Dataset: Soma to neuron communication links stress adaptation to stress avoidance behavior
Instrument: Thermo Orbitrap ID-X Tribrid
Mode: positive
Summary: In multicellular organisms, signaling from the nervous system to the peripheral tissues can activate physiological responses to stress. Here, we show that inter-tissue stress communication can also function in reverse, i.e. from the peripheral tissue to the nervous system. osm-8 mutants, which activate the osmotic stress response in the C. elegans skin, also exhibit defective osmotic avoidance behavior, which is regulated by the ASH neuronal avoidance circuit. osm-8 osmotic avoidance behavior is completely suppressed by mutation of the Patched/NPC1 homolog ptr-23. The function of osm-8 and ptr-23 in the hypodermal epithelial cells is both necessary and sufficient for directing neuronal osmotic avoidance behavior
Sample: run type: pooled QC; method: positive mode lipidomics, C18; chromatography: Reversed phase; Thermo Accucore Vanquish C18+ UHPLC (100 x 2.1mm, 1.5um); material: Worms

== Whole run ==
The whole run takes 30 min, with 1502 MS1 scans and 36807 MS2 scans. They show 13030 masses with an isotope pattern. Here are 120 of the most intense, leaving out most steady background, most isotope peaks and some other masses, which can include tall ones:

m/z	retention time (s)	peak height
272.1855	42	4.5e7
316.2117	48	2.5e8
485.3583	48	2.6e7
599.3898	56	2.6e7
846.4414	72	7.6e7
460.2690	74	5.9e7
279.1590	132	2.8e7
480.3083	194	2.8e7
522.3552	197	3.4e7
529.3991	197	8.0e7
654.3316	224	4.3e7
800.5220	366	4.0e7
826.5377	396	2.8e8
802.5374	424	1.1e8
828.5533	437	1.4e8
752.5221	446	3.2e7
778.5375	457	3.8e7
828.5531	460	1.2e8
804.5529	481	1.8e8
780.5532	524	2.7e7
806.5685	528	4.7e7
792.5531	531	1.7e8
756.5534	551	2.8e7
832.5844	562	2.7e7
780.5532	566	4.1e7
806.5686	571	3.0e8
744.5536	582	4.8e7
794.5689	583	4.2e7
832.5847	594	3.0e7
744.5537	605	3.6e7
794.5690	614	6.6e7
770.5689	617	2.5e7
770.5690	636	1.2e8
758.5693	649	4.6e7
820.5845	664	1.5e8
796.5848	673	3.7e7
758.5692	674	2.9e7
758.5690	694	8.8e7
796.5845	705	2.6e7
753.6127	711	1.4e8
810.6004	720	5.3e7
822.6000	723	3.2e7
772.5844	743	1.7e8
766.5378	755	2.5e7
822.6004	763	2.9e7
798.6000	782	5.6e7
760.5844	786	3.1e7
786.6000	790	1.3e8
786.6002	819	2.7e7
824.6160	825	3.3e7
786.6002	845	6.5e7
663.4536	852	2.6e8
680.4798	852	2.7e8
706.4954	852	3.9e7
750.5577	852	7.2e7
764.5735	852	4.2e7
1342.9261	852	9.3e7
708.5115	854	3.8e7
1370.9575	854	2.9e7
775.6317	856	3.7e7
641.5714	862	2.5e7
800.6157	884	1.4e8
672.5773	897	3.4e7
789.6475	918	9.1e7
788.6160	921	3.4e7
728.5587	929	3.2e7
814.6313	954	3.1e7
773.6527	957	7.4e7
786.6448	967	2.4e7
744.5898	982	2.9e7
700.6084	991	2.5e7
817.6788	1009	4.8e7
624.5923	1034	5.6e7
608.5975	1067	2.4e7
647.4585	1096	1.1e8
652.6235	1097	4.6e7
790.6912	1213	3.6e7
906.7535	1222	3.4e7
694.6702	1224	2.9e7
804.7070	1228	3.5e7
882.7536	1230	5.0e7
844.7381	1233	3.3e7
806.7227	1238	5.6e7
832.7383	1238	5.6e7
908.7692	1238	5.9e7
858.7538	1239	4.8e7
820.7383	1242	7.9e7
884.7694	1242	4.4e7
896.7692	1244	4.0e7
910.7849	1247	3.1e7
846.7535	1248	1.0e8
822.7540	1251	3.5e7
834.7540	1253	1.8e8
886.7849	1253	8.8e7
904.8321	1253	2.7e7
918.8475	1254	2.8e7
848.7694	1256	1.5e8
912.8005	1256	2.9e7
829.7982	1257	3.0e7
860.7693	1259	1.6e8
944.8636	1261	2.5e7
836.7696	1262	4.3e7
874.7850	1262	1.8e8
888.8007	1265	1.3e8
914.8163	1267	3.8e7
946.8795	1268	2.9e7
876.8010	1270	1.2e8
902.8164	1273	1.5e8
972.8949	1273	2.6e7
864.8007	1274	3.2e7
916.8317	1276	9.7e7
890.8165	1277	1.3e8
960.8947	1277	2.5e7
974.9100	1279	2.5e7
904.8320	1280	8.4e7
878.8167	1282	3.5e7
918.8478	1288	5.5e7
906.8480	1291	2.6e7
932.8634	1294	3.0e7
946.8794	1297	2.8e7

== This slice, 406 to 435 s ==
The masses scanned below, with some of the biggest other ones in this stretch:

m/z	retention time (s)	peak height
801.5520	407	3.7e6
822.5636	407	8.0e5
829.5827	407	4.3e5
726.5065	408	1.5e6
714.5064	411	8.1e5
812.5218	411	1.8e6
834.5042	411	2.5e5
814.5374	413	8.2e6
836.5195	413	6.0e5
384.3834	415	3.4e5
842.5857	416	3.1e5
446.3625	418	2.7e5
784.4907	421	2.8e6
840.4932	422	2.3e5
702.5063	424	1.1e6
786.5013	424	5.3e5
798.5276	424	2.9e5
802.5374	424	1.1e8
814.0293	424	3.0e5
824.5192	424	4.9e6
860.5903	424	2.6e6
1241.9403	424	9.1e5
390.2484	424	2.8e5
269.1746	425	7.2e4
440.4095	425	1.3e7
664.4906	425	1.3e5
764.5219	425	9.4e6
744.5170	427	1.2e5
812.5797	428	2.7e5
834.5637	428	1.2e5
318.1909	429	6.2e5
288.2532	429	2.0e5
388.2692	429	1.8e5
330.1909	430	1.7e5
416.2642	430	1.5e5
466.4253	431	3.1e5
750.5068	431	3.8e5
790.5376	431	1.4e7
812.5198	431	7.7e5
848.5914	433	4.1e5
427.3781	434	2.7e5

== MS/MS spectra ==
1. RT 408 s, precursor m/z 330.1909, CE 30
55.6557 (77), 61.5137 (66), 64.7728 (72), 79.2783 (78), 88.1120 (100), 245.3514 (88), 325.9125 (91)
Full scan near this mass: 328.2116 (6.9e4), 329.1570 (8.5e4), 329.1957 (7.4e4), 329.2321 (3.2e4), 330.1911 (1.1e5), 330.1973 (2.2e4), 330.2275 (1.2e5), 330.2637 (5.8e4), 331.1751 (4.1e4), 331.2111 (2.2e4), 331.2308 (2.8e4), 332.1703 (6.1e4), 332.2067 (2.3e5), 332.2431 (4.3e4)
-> Ion formula probably C16H28NO6+. A better scan would help confirm this. Much of the strong signal is not assigned to this ion. The spectrum may be mixed.

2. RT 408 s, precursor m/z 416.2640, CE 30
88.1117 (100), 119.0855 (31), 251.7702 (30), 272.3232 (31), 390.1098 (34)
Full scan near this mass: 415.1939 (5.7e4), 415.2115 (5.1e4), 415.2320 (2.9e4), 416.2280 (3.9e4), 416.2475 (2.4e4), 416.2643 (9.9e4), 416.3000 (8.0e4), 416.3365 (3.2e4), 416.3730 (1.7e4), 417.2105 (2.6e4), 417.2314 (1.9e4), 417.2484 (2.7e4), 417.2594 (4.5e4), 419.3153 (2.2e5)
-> Ion formula probably C21H38NO7+. Estimated probability 0.54. The spectrum may be mixed.
Assigned peaks: 88.1117 C5H14N+; 119.0855 C9H11+

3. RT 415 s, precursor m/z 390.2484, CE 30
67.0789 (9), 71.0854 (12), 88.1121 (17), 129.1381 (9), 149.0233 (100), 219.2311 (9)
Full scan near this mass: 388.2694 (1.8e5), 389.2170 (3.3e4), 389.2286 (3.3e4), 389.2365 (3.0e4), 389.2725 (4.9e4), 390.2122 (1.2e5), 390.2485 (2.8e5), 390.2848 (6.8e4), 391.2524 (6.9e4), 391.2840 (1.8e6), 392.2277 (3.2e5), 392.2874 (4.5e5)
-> By mass alone: 129.1381 C7H17N2+, 88.1121 C5H14N+, 71.0854 C5H11+.

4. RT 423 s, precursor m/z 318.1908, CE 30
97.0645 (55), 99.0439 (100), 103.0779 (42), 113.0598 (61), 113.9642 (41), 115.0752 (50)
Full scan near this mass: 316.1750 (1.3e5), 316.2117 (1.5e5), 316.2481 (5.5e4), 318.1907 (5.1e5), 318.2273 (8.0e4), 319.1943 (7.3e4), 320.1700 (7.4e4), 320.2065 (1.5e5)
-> Ion C15H28NO6+, likely [M+NH4]+ of C15H24O6; structure open. Estimated probability 0.73.
Assigned peaks: 97.0645 C6H9O+; 99.0439 C5H7O2+; 113.0598 C6H9O2+; 115.0752 C6H11O2+

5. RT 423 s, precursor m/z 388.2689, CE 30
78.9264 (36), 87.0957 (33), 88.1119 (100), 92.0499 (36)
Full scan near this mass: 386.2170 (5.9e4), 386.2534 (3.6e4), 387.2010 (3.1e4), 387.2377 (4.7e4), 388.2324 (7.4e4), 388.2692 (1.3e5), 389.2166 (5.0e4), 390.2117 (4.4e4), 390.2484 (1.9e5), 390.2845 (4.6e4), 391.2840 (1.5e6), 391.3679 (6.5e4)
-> Ion formula probably C20H38NO6+. A better scan would help confirm this. Estimated probability 0.71.
Assigned peaks: 88.1119 C5H14N+; 92.0499 C6H6N+

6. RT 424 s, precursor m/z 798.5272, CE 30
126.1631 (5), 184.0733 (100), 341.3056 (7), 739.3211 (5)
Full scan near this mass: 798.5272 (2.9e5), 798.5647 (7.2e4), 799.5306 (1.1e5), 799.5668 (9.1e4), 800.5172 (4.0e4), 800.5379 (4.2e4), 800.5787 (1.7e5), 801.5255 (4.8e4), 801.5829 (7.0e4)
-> Ion formula probably C43H77NO10P+. Estimated probability 0.72. Class: Glycerophospholipids.
Assigned peaks: 184.0733 C5H15NO4P+

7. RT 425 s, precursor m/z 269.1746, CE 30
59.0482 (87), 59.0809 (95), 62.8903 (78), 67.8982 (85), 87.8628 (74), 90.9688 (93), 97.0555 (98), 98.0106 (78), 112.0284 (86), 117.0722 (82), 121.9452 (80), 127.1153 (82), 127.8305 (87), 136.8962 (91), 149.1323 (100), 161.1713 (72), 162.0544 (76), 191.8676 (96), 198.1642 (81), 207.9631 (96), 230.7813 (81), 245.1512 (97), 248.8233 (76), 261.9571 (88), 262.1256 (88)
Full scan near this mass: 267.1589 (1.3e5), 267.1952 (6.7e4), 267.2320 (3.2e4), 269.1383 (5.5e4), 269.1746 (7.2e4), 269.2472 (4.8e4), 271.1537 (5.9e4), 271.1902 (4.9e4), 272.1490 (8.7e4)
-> Ion formula probably C15H25O4+. Much of the strong signal is not assigned to this ion. The spectrum may be mixed.

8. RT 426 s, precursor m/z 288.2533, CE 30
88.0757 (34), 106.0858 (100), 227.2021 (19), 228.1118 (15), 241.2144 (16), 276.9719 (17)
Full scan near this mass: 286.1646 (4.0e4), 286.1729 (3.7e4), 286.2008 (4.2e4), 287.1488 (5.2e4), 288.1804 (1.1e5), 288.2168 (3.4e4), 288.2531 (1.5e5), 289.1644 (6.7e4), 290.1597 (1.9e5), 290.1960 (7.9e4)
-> Tentatively Lauryl diethanolamide, CCCCCCCCCCCC(=O)N(CCO)CCO or a related isomer (C16H33NO3, [M+H]+). A better scan would help confirm this. Estimated probability 0.62.
Assigned peaks: 88.0757 C4H10NO+; 106.0858 C4H12NO2+
Possible structures for C16H33NO3 [M+H]+ (probability): Lauryl diethanolamide, CCCCCCCCCCCC(=O)N(CCO)CCO (43%); none of these (57%)

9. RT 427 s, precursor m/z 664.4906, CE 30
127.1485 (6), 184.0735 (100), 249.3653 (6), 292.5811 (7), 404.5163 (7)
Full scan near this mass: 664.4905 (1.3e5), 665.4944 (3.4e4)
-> Likely the lipid PC 27:0 (C35H70NO8P, [M+H]+). A better scan would help confirm this. Estimated probability 0.70.
Assigned peaks: 127.1485 C9H19+; 184.0735 C5H15NO4P+

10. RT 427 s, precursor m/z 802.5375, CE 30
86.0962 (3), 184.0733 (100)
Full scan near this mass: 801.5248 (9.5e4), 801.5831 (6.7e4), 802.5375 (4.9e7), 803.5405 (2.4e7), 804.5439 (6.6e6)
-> Ion C46H77NO8P+, likely [M+H]+ of C46H76NO8P; structure open. Estimated probability 0.85. Class: Glycerophospholipids.
Assigned peaks: 184.0733 C5H15NO4P+

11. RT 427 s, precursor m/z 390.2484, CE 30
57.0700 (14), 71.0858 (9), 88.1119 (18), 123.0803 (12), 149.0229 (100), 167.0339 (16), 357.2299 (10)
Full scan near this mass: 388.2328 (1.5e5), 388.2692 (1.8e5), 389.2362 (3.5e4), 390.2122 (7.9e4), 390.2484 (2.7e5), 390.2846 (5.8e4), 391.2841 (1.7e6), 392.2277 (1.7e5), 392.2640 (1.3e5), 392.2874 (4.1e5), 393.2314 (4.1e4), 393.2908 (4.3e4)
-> By mass alone: 123.0803 C8H11O+, 88.1119 C5H14N+, 71.0858 C5H11+, 57.0700 C4H9+.

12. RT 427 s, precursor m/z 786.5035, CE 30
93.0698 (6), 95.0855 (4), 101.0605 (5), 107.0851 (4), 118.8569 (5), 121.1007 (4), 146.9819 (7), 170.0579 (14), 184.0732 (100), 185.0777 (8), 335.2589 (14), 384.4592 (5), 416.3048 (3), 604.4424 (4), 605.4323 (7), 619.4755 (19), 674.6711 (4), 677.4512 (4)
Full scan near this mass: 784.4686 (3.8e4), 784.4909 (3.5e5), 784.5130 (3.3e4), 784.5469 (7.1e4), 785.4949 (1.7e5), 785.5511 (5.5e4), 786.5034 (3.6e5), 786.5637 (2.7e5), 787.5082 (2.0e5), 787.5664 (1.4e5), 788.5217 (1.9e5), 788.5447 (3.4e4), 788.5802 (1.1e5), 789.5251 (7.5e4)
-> Ion formula probably C43H74NNaO8P+. Estimated probability 0.69. Class: Glycerophospholipids. A better scan would help confirm this.
Assigned peaks: 93.0698 C7H9+; 95.0855 C7H11+; 101.0605 C5H9O2+; 107.0851 C8H11+; 121.1007 C9H13+; 146.9819 C2H5NaO4P+

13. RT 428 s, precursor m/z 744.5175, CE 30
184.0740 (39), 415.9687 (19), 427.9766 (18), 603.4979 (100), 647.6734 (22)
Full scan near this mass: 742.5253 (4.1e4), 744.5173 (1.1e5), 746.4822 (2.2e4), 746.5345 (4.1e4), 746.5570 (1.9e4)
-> Ion formula probably C40H75NO9P+. Estimated probability 0.72. Class: Glycerophospholipids.
Assigned peaks: 184.0740 C5H15NO4P+; 603.4979 C38H67O5+

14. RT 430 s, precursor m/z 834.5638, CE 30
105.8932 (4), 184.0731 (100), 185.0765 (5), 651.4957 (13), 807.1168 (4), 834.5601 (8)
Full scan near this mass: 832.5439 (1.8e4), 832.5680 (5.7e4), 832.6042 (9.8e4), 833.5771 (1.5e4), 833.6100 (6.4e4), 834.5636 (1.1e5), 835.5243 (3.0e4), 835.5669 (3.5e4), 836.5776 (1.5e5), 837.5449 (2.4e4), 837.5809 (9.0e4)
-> Ion formula probably C47H81NO9P+. This ion alone may not settle the call. Estimated probability 0.86.
Assigned peaks: 184.0731 C5H15NO4P+; 834.5601 C47H81NO9P+ precursor

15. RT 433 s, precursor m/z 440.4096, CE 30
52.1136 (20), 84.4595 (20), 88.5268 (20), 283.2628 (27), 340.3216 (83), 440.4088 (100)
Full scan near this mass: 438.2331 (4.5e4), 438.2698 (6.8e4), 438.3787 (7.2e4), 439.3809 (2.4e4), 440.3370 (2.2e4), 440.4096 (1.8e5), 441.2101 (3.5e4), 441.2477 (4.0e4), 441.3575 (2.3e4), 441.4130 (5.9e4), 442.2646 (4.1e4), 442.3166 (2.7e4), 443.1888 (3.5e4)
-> Ion formula probably C27H54NO3+.

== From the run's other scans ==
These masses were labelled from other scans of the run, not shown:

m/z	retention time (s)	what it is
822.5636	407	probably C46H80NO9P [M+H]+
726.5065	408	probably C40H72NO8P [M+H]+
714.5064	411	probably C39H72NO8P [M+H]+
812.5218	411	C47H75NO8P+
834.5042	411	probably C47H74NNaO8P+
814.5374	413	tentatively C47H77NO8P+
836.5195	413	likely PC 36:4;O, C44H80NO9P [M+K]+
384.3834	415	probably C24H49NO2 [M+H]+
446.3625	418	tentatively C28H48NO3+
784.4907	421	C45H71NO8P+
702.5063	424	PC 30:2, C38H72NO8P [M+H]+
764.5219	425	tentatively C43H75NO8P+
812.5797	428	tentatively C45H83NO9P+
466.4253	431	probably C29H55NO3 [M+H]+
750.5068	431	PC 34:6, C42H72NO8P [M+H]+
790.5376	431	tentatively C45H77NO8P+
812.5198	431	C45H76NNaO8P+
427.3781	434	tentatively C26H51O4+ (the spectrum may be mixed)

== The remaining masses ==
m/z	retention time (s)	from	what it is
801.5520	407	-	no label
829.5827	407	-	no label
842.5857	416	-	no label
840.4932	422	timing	probably [M+K]+ of the molecule that gives 802.5374 (C46H76NO8P)
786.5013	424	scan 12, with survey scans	probably an isotope peak of 784.4907, and not the ion that its scan alone suggests
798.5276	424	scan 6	tentatively C43H77NO10P+
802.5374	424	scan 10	probably C46H76NO8P [M+H]+
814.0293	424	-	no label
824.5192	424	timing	probably [M+Na]+ of the molecule that gives 802.5374 (C46H76NO8P)
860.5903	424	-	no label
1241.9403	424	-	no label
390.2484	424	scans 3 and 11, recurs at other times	no label (perhaps background, or a peak's tail)
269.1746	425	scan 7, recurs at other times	tentatively C15H25O4+ (the spectrum may be mixed) (perhaps background, or a peak's tail)
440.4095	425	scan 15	tentatively C27H54NO3+
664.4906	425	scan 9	likely PC 27:0, C35H70NO8P [M+H]+
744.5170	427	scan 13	tentatively C40H75NO9P+
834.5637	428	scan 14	tentatively C47H81NO9P+
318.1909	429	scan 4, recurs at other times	probably C15H24O6 [M+NH4]+ (perhaps background, or a peak's tail)
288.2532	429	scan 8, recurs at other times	tentatively Lauryl diethanolamide or an isomer, C16H33NO3 [M+H]+, usually a lab contaminant (perhaps background, or a peak's tail)
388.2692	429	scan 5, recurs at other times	tentatively C20H38NO6+ (perhaps background, or a peak's tail)
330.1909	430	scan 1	tentatively C16H28NO6+ (the spectrum may be mixed)
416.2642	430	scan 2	tentatively C21H38NO7+ (the spectrum may be mixed)
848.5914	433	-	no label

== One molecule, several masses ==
- At 424 s, 3 masses probably come from one molecule, C46H76NO8P: 802.5374 [M+H]+, 824.5192 [M+Na]+ and 840.4932 [M+K]+.